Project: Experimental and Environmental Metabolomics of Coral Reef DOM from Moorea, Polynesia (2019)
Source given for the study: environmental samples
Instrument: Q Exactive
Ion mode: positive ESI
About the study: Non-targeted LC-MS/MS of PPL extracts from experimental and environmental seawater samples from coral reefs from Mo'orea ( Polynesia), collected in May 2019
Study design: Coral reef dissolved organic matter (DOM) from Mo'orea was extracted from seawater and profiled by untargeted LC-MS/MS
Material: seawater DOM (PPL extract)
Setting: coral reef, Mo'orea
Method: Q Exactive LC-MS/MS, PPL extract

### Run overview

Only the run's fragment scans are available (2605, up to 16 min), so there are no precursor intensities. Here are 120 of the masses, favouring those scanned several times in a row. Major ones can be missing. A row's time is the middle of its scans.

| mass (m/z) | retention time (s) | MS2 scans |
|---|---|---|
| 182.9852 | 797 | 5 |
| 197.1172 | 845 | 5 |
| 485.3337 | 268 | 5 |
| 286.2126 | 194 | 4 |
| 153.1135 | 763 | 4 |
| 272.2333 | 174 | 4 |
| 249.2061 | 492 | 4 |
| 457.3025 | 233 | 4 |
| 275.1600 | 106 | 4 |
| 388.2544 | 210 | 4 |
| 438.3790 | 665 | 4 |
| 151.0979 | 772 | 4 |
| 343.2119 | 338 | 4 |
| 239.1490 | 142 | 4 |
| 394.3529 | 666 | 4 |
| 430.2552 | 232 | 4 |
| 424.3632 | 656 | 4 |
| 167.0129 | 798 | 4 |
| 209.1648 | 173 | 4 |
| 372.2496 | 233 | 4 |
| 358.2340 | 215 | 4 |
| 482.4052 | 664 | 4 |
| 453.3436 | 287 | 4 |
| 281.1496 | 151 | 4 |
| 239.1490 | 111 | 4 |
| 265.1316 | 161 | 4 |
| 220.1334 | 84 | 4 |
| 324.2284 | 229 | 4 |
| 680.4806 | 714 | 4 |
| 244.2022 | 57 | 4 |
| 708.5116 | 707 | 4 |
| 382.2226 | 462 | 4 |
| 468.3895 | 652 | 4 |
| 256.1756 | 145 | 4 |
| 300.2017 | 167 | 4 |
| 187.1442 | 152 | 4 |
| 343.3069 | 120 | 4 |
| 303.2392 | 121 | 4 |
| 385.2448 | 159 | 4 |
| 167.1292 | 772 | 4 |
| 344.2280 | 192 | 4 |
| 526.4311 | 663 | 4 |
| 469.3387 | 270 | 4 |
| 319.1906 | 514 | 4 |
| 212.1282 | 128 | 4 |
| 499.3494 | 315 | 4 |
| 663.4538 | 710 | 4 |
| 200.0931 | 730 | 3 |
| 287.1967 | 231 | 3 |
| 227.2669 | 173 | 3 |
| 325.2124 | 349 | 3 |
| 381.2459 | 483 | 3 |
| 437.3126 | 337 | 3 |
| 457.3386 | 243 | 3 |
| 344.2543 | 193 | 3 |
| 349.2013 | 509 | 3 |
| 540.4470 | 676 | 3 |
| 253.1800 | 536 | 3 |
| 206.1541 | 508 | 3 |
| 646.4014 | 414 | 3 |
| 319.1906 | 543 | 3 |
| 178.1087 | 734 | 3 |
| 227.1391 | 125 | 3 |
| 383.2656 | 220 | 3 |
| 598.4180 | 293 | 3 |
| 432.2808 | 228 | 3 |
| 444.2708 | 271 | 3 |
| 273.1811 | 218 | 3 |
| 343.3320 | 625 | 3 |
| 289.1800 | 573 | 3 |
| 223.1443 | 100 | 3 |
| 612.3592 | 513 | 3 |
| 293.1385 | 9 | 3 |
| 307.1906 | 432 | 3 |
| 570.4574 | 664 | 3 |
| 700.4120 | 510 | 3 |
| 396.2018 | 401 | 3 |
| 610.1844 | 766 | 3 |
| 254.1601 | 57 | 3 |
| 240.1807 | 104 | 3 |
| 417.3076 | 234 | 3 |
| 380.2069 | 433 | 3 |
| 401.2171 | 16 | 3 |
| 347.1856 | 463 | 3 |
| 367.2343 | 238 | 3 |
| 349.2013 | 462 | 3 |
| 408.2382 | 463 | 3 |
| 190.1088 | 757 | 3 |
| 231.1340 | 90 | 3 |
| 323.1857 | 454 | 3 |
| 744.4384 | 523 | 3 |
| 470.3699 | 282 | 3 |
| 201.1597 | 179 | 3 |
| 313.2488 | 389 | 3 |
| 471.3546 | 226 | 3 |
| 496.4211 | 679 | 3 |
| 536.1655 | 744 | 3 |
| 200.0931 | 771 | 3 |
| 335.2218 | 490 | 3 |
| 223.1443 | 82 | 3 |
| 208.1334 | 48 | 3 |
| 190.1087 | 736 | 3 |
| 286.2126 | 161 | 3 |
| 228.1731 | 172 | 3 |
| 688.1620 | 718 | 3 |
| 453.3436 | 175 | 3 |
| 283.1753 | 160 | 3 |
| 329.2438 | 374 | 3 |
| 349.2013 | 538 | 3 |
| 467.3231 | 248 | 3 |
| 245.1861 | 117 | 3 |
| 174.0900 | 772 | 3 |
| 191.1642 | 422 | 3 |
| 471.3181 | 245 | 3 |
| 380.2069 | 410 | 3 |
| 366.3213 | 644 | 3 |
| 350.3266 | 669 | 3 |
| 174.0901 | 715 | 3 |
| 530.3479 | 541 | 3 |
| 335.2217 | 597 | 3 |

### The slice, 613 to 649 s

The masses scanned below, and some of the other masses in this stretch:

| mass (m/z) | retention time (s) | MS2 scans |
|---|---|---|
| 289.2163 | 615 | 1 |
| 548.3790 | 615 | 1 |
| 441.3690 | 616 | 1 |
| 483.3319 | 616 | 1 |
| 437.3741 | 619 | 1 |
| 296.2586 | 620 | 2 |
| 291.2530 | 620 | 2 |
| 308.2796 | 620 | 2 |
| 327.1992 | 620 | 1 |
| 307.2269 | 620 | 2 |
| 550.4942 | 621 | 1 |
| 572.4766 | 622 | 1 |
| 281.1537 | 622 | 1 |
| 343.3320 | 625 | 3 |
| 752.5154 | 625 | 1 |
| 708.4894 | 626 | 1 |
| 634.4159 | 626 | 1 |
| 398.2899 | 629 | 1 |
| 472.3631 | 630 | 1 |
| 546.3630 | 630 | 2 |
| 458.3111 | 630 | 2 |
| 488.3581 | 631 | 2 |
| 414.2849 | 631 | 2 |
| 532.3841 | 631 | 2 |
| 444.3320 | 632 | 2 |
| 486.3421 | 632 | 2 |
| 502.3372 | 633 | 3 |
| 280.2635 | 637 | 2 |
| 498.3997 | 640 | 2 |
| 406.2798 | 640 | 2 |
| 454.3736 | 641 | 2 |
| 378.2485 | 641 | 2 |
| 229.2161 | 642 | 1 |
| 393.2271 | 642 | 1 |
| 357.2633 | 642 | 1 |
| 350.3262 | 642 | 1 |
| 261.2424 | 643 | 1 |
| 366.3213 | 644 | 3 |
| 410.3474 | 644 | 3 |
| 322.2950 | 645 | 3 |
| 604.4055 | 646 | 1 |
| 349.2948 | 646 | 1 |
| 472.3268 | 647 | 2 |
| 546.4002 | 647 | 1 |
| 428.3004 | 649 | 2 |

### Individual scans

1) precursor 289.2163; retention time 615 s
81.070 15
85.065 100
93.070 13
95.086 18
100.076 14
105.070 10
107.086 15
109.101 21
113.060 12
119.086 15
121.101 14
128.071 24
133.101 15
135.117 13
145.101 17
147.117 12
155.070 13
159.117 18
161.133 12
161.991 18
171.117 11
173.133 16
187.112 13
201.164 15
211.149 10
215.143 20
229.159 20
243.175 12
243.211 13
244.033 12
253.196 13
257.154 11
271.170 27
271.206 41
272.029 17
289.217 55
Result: Ion formula C19H29O2+; adduct and structure open.
Peak assignments: 81.070 C6H9+ | 85.065 C5H9O+ | 93.070 C7H9+ | 95.086 C7H11+ | 105.070 C8H9+ | 107.086 C8H11+ | 109.101 C8H13+ | 113.060 C6H9O2+ | 119.086 C9H11+ | 121.101 C9H13+ | 133.101 C10H13+ | 135.117 C10H15+ | 145.101 C11H13+ | 147.117 C11H15+ | 159.117 C12H15+ | 161.133 C12H17+ | 171.117 C13H15+ | 173.133 C13H17+ | 187.112 C13H15O+ | 201.164 C15H21+ (C4H8O2 lost) | 211.149 C16H19+ | 215.143 C15H19O+ (C4H10O lost) | 229.159 C16H21O+ (C3H8O lost) | 243.175 C17H23O+ (C2H6O lost) | 243.211 C18H27+ (CH2O2 lost) | 253.196 C19H25+ (2 H2O lost) | 271.206 C19H27O+ (H2O lost) | 289.217 C19H29O2+ (precursor)

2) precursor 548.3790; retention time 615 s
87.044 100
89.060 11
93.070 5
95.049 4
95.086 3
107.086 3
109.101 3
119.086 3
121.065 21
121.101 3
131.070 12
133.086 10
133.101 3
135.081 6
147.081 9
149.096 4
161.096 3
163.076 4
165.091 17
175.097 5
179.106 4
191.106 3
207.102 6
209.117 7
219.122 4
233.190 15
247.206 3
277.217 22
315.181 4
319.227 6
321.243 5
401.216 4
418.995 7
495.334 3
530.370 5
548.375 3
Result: Ion C28H54NO9+, likely [M+NH4]+ of C28H50O9; structure open.
Peak assignments: 87.044 C4H7O2+ | 89.060 C4H9O2+ | 93.070 C7H9+ | 121.065 C8H9O+ | 131.070 C6H11O3+ | 133.086 C6H13O3+ | 135.081 C9H11O+ | 147.081 C10H11O+ | 165.091 C10H13O2+ | 175.097 C8H15O4+ | 207.102 C12H15O3+ | 209.117 C12H17O3+ | 219.122 C10H19O5+ | 233.190 C16H25O+ | 277.217 C18H29O2+ | 315.181 C16H27O6+ | 530.370 C28H52NO8+ (H2O lost) | 548.375 C28H54NO9+ (precursor)

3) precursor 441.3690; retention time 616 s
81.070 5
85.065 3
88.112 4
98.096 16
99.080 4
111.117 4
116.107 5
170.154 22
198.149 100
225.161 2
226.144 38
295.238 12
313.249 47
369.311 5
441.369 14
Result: Ion formula C25H49N2O4+; adduct and structure open.
Peak assignments: 81.070 C6H9+ | 98.096 C6H12N+ | 111.117 C8H15+ | 116.107 C6H14NO+ | 170.154 C10H20NO+ | 198.149 C11H20NO2+ | 226.144 C12H20NO3+ | 295.238 C17H31N2O2+ | 313.249 C17H33N2O3+ | 369.311 C21H41N2O3+ (C4H8O lost) | 441.369 C25H49N2O4+ (precursor)

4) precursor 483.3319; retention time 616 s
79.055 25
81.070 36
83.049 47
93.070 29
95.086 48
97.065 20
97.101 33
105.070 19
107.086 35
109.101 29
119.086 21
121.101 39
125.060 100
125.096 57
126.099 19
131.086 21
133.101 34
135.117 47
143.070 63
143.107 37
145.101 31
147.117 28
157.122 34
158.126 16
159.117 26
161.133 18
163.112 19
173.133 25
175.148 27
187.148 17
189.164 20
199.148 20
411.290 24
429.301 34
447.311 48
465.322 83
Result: Ion formula C27H47O7+; adduct and structure open.
Peak assignments: 79.055 C6H7+ | 81.070 C6H9+ | 83.049 C5H7O+ | 93.070 C7H9+ | 95.086 C7H11+ | 97.065 C6H9O+ | 97.101 C7H13+ | 105.070 C8H9+ | 107.086 C8H11+ | 109.101 C8H13+ | 119.086 C9H11+ | 121.101 C9H13+ | 125.060 C7H9O2+ | 125.096 C8H13O+ | 131.086 C10H11+ | 133.101 C10H13+ | 135.117 C10H15+ | 143.070 C7H11O3+ | 143.107 C8H15O2+ | 145.101 C11H13+ | 147.117 C11H15+ | 157.122 C9H17O2+ | 159.117 C12H15+ | 161.133 C12H17+ | 163.112 C11H15O+ | 173.133 C13H17+ | 175.148 C13H19+ | 187.148 C14H19+ | 189.164 C14H21+ | 199.148 C15H19+ | 411.290 C27H39O3+ | 429.301 C27H41O4+ (3 H2O lost) | 447.311 C27H43O5+ (2 H2O lost) | 465.322 C27H45O6+ (H2O lost)

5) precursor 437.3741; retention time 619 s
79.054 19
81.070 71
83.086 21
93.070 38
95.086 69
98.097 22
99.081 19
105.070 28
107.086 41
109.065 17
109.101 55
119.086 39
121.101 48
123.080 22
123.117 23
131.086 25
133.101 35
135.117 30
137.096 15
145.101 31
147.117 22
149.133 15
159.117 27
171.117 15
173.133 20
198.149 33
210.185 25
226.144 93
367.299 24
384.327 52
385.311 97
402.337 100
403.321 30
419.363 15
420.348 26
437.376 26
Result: C26H49N2O3+ fits the precursor's mass; [M+H]+ of C26H48N2O3. Structure not assigned.
Peak assignments: 79.054 C6H7+ | 81.070 C6H9+ | 83.086 C6H11+ | 93.070 C7H9+ | 95.086 C7H11+ | 98.097 C6H12N+ | 99.081 C6H11O+ | 105.070 C8H9+ | 107.086 C8H11+ | 109.065 C7H9O+ | 109.101 C8H13+ | 119.086 C9H11+ | 121.101 C9H13+ | 123.080 C8H11O+ | 123.117 C9H15+ | 131.086 C10H11+ | 133.101 C10H13+ | 135.117 C10H15+ | 137.096 C9H13O+ | 145.101 C11H13+ | 147.117 C11H15+ | 149.133 C11H17+ | 159.117 C12H15+ | 171.117 C13H15+ | 173.133 C13H17+ | 198.149 C11H20NO2+ | 210.185 C13H24NO+ | 226.144 C12H20NO3+ | 384.327 C26H42NO+ (2 H2O + NH3 lost) | 402.337 C26H44NO2+ (H2O + NH3 lost) | 419.363 C26H47N2O2+ (H2O lost) | 420.348 C26H46NO3+ (NH3 lost) | 437.376 C26H49N2O3+ (precursor)

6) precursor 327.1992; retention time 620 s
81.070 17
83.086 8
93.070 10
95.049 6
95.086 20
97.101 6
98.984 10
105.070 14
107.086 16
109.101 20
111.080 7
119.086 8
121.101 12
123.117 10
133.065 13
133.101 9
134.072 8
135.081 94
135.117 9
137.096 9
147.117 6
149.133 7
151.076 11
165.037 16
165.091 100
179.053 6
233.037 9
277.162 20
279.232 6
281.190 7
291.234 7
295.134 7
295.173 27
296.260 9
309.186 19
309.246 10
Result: Ion formula probably C18H31O3S+.
Peak assignments: 81.070 C6H9+ | 83.086 C6H11+ | 93.070 C7H9+ | 95.049 C6H7O+ | 95.086 C7H11+ | 97.101 C7H13+ | 105.070 C8H9+ | 107.086 C8H11+ | 109.101 C8H13+ | 111.080 C7H11O+ | 119.086 C9H11+ | 121.101 C9H13+ | 123.117 C9H15+ | 133.065 C9H9O+ | 133.101 C10H13+ | 135.081 C9H11O+ | 135.117 C10H15+ | 137.096 C9H13O+ | 147.117 C11H15+ | 149.133 C11H17+ | 151.076 C9H11O2+ | 165.037 C9H9OS+ | 165.091 C10H13O2+ | 179.053 C10H11OS+ | 277.162 C17H25OS+ | 279.232 C18H31O2+ (OS lost) | 295.173 C17H27O2S+ (CH4O lost)

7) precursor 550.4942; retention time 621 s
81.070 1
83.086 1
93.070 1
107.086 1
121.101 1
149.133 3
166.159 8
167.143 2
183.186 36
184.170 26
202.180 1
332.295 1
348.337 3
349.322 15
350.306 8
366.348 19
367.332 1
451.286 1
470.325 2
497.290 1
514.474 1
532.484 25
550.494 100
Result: [M+H]+ of C33H63N3O3; a weak lead is 1,13,25-triazacyclohexatriacontane-2,14,26-trione, O=C1CCCCCCCCCCNC(=O)CCCCCCCCCCNC(=O)CCCCCCCCCCN1 or something close to it.
Candidates for C33H63N3O3 [M+H]+, with the chance of each: 1,13,25-triazacyclohexatriacontane-2,14,26-trione, O=C1CCCCCCCCCCNC(=O)CCCCCCCCCCNC(=O)CCCCCCCCCCN1: 10% | none of these: 90%
Peak assignments: 149.133 C11H17+ | 166.159 C11H20N+ | 167.143 C11H19O+ | 183.186 C11H23N2+ | 184.170 C11H22NO+ | 348.337 C22H42N3+ | 349.322 C22H41N2O+ | 350.306 C22H40NO2+ | 366.348 C22H44N3O+ | 532.484 C33H62N3O2+ (H2O lost) | 550.494 C33H64N3O3+ (precursor)

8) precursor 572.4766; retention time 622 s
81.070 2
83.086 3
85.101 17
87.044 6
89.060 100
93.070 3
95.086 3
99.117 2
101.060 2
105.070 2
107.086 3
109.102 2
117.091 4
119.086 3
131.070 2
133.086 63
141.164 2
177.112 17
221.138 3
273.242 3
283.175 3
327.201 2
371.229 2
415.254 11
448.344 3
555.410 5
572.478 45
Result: Comes out with scan 7, and together they fit one molecule, C33H63N3O3, as [M+H]+ there and [M+Na]+ here. The ion is then C33H63N3NaO3+.
Peak assignments: 85.101 C6H13+ | 87.044 C4H7O2+ | 117.091 C6H13O2+ | 572.478 C33H63N3NaO3+ (precursor)

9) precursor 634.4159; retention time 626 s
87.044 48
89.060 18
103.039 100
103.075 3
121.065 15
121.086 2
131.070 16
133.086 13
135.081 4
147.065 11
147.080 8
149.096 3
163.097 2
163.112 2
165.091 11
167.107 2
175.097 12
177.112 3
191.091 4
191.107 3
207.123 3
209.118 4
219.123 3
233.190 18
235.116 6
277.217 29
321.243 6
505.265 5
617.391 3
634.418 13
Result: Ion C32H60NO11+, likely [M+NH4]+ of C32H56O11; structure open.
Candidates for C32H56O11 [M+NH4]+, with the chance of each: CC(C)(C)CC(C)(C)c1ccc(OCCOCCOCCOCCOCCOCCOCCOCCOCC(=O)O)cc1 (in silico): 9% | CCCCCCCCc1ccccc1OCCOCCOCCOCCOCCOCCOCCOCCOCC(=O)O: 6% | CCCCCCCCc1ccc(OCCOCCOCCOCCOCCOCCOCCOCCOCC(=O)O)cc1: 3% | none of these: 82%
Peak assignments: 87.044 C4H7O2+ | 89.060 C4H9O2+ | 103.039 C4H7O3+ | 121.065 C8H9O+ | 131.070 C6H11O3+ | 133.086 C6H13O3+ | 147.065 C6H11O4+ | 147.080 C10H11O+ | 165.091 C10H13O2+ | 175.097 C8H15O4+ | 191.091 C8H15O5+ | 209.118 C12H17O3+ | 233.190 C16H25O+ | 277.217 C18H29O2+ | 321.243 C20H33O3+ | 505.265 C24H41O11+ | 634.418 C32H60NO11+ (precursor)

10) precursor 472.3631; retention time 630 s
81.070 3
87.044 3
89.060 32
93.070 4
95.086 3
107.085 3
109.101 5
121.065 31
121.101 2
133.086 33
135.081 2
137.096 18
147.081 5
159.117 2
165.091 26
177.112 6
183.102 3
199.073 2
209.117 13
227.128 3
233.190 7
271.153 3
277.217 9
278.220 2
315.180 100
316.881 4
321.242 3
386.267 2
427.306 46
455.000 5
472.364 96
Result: Ion C26H50NO6+, likely [M+NH4]+ of C26H46O6; structure open.
Candidates for C26H46O6 [M+NH4]+, with the chance of each: CCOCCOCCOCCOCCOCCOc1ccc(C(C)(C)CC(C)(C)C)cc1: 12% | CCCCCCCC(C)(C)c1ccc(OCCOCCOCCOCCOCCO)cc1 (in silico): 3% | none of these: 85%
Peak assignments: 93.070 C7H9+ | 109.101 C8H13+ | 121.065 C8H9O+ | 137.096 C9H13O+ | 147.081 C10H11O+ | 165.091 C10H13O2+ | 209.117 C12H17O3+ | 233.190 C16H25O+ | 315.180 C16H27O6+ | 427.306 C24H43O6+ (C2H7N lost) | 472.364 C26H50NO6+ (precursor)

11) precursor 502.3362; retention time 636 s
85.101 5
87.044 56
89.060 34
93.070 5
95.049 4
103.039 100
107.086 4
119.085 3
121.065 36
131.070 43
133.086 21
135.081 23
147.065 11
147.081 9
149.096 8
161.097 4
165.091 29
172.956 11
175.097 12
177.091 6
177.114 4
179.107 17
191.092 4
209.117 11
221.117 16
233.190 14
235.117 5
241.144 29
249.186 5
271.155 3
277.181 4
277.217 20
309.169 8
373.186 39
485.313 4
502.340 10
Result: Tentatively CC(C)(C)CC(C)(C)c1ccc(OCCOCCOCCOCCOCCOCC(=O)O)cc1 (C26H44O8, [M+NH4]+).
Candidates for C26H44O8 [M+NH4]+, with the chance of each: CC(C)(C)CC(C)(C)c1ccc(OCCOCCOCCOCCOCCOCC(=O)O)cc1: 59% | CCCCCCCCc1ccc(OCCOCCOCCOCCOCCOCC(=O)O)cc1: 12% | CCCCCC(C)(C)c1ccc(OCCOCCOCCOCCOCCOCC(=O)O)cc1: 3% | none of these: 26%
Peak assignments: 85.101 C6H13+ | 87.044 C4H7O2+ | 89.060 C4H9O2+ | 93.070 C7H9+ | 103.039 C4H7O3+ | 107.086 C8H11+ | 121.065 C8H9O+ | 131.070 C6H11O3+ | 133.086 C6H13O3+ | 135.081 C9H11O+ | 147.065 C6H11O4+ | 147.081 C10H11O+ | 149.096 C10H13O+ | 161.097 C11H13O+ | 165.091 C10H13O2+ | 175.097 C8H15O4+ | 177.091 C11H13O2+ | 179.107 C11H15O2+ | 191.092 C8H15O5+ | 209.117 C12H17O3+ | 221.117 C13H17O3+ | 233.190 C16H25O+ | 235.117 C10H19O6+ | 241.144 C13H21O4+ | 249.186 C16H25O2+ | 277.217 C18H29O2+ | 373.186 C18H29O8+ | 502.340 C26H48NO8+ (precursor)

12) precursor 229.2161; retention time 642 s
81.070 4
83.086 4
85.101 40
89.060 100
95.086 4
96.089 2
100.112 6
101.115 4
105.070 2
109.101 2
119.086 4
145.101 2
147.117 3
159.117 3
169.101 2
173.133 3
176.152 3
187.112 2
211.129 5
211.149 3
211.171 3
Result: Ion C14H29O2+, likely [M+H]+ of C14H28O2; structure open.
Candidates for C14H28O2 [M+H]+, with the chance of each: Decyl butyrate, CCCCCCCCCCOC(=O)CCC: 9% | Decyl isobutyrate, CCCCCCCCCCOC(=O)C(C)C: 7% | none of these: 84%
Peak assignments: 85.101 C6H13+ | 95.086 C7H11+

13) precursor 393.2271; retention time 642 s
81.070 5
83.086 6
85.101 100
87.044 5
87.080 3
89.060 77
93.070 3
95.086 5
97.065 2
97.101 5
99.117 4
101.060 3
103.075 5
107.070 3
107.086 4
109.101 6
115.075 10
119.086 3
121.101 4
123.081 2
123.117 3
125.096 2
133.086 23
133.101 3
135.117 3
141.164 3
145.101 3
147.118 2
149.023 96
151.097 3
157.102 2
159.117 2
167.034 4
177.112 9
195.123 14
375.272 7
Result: Ion C22H33O6+, likely [M+H]+ of C22H32O6; structure open.
Peak assignments: 81.070 C6H9+ | 83.086 C6H11+ | 85.101 C6H13+ | 87.044 C4H7O2+ | 95.086 C7H11+ | 97.101 C7H13+ | 99.117 C7H15+ | 103.075 C5H11O2+ | 107.086 C8H11+ | 109.101 C8H13+ | 115.075 C6H11O2+ | 149.023 C8H5O3+ | 195.123 C8H19O5+

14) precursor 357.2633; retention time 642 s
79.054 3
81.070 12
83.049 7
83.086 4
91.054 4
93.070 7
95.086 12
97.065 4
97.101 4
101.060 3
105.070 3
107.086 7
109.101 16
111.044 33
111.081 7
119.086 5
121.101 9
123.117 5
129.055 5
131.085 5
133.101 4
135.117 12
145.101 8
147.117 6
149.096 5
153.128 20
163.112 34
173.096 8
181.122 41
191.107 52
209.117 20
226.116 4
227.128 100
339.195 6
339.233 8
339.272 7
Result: Ion C20H37O5+, likely [M+H]+ of C20H36O5; structure open.
Peak assignments: 81.070 C6H9+ | 83.049 C5H7O+ | 83.086 C6H11+ | 93.070 C7H9+ | 95.086 C7H11+ | 107.086 C8H11+ | 109.101 C8H13+ | 111.044 C6H7O2+ | 111.081 C7H11O+ | 119.086 C9H11+ | 121.101 C9H13+ | 123.117 C9H15+ | 129.055 C6H9O3+ | 131.085 C10H11+ | 133.101 C10H13+ | 135.117 C10H15+ | 145.101 C11H13+ | 147.117 C11H15+ | 149.096 C10H13O+ | 153.128 C10H17O+ | 163.112 C11H15O+ | 173.096 C12H13O+ | 181.122 C11H17O2+ | 191.107 C12H15O2+ | 227.128 C12H19O4+

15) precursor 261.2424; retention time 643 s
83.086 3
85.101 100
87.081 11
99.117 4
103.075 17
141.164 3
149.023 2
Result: Ion C15H33O3+, likely [M+H]+ of C15H32O3; structure open.
Candidates for C15H32O3 [M+H]+, with the chance of each: CCCCCCCCCCOCCOCC(C)O (in silico): 12% | none of these: 88%
Peak assignments: 85.101 C6H13+ | 87.081 C5H11O+ | 99.117 C7H15+ | 103.075 C5H11O2+

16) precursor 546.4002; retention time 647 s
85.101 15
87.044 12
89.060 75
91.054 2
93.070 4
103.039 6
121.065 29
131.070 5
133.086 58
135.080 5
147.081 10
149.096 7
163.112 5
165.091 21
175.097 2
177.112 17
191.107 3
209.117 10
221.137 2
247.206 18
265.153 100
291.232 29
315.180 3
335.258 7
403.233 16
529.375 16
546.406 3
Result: Ion formula C29H56NO8+; adduct and structure open.
Peak assignments: 85.101 C6H13+ | 87.044 C4H7O2+ | 93.070 C7H9+ | 103.039 C4H7O3+ | 121.065 C8H9O+ | 131.070 C6H11O3+ | 135.080 C9H11O+ | 147.081 C10H11O+ | 149.096 C10H13O+ | 163.112 C11H15O+ | 165.091 C10H13O2+ | 209.117 C12H17O3+ | 247.206 C17H27O+ | 291.232 C19H31O2+ | 403.233 C20H35O8+ | 529.375 C29H53O8+ (NH3 lost) | 546.406 C29H56NO8+ (precursor)

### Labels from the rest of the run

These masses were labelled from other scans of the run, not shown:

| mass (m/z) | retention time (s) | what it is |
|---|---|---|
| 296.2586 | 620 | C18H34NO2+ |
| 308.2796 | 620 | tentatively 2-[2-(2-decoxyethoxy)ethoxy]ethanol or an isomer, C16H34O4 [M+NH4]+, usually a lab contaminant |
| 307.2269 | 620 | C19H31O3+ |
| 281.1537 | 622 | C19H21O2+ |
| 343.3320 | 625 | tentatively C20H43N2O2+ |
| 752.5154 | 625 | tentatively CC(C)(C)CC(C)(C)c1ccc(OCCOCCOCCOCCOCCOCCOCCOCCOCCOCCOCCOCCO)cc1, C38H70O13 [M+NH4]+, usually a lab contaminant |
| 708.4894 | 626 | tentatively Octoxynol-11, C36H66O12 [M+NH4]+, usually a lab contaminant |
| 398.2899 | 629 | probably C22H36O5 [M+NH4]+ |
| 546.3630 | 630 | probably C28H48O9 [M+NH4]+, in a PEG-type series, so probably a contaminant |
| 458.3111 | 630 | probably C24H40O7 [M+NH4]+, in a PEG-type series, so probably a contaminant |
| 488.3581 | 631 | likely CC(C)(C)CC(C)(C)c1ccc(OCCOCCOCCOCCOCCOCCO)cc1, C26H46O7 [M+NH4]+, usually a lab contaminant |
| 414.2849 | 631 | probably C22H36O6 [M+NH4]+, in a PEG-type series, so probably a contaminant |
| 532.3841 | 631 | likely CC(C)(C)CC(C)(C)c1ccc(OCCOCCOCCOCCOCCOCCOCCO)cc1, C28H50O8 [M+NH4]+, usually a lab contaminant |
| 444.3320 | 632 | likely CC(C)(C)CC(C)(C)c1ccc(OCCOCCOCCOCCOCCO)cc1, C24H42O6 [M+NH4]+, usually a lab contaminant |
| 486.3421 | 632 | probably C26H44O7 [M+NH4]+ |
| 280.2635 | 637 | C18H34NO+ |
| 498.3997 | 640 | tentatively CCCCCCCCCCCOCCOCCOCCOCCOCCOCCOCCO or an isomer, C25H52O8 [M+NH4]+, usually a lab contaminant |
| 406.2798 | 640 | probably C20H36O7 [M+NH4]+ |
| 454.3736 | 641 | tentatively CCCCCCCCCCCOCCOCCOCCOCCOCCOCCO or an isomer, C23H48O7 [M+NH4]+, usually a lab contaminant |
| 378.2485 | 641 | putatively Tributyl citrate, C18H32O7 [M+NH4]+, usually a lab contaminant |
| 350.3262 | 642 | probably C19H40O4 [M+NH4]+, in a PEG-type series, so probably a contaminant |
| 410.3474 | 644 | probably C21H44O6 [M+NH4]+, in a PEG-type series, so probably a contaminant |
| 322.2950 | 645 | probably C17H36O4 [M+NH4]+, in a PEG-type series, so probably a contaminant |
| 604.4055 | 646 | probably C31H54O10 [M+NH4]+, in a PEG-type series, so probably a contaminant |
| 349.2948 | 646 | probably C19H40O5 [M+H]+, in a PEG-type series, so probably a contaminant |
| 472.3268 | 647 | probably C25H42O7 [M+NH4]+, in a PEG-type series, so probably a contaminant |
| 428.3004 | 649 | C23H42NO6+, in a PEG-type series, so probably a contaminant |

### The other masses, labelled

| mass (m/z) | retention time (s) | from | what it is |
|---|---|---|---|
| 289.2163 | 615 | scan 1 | C19H29O2+ |
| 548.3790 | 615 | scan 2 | probably C28H50O9 [M+NH4]+ |
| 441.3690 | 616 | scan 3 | C25H49N2O4+ |
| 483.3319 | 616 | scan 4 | C27H47O7+ |
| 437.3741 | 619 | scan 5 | probably C26H48N2O3 [M+H]+ |
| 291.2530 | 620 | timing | probably [M+H]+ of the molecule that gives 308.2796 (tentatively 2-[2-(2-decoxyethoxy)ethoxy]ethanol or an isomer), usually a lab contaminant |
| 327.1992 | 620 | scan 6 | tentatively C18H31O3S+ |
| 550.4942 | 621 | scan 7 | tentatively 1,13,25-triazacyclohexatriacontane-2,14,26-trione or an isomer, C33H63N3O3 [M+H]+ |
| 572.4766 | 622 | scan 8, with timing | probably [M+Na]+ of the molecule that gives 550.4942 (C33H63N3O3) |
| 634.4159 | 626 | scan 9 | probably C32H56O11 [M+NH4]+, in a PEG-type series, so probably a contaminant |
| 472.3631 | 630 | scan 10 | probably C26H46O6 [M+NH4]+ |
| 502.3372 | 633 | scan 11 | tentatively CC(C)(C)CC(C)(C)c1ccc(OCCOCCOCCOCCOCCOCC(=O)O)cc1, C26H44O8 [M+NH4]+, usually a lab contaminant |
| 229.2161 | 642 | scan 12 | probably C14H28O2 [M+H]+ |
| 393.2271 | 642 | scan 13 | probably C22H32O6 [M+H]+ |
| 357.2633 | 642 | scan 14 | probably C20H36O5 [M+H]+ |
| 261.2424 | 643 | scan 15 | probably C15H32O3 [M+H]+, in a PEG-type series, so probably a contaminant |
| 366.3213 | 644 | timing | probably [M+NH4]+ of the molecule that gives 349.2948 (C19H40O5), in a PEG-type series, so probably a contaminant |
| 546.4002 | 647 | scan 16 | C29H56NO8+, in a PEG-type series, so probably a contaminant |

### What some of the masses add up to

- At 620 s, 2 masses probably come from one molecule, tentatively 2-[2-(2-decoxyethoxy)ethoxy]ethanol or an isomer (C16H34O4), usually a lab contaminant: 308.2796 [M+NH4]+ and 291.2530 [M+H]+.
- At 621 s, 2 masses probably come from one molecule, tentatively 1,13,25-triazacyclohexatriacontane-2,14,26-trione or an isomer (C33H63N3O3): 550.4942 [M+H]+ and 572.4766 [M+Na]+.
- At 646 s, 2 masses probably come from one molecule, C19H40O5, in a PEG-type series, so probably a contaminant: 349.2948 [M+H]+ and 366.3213 [M+NH4]+.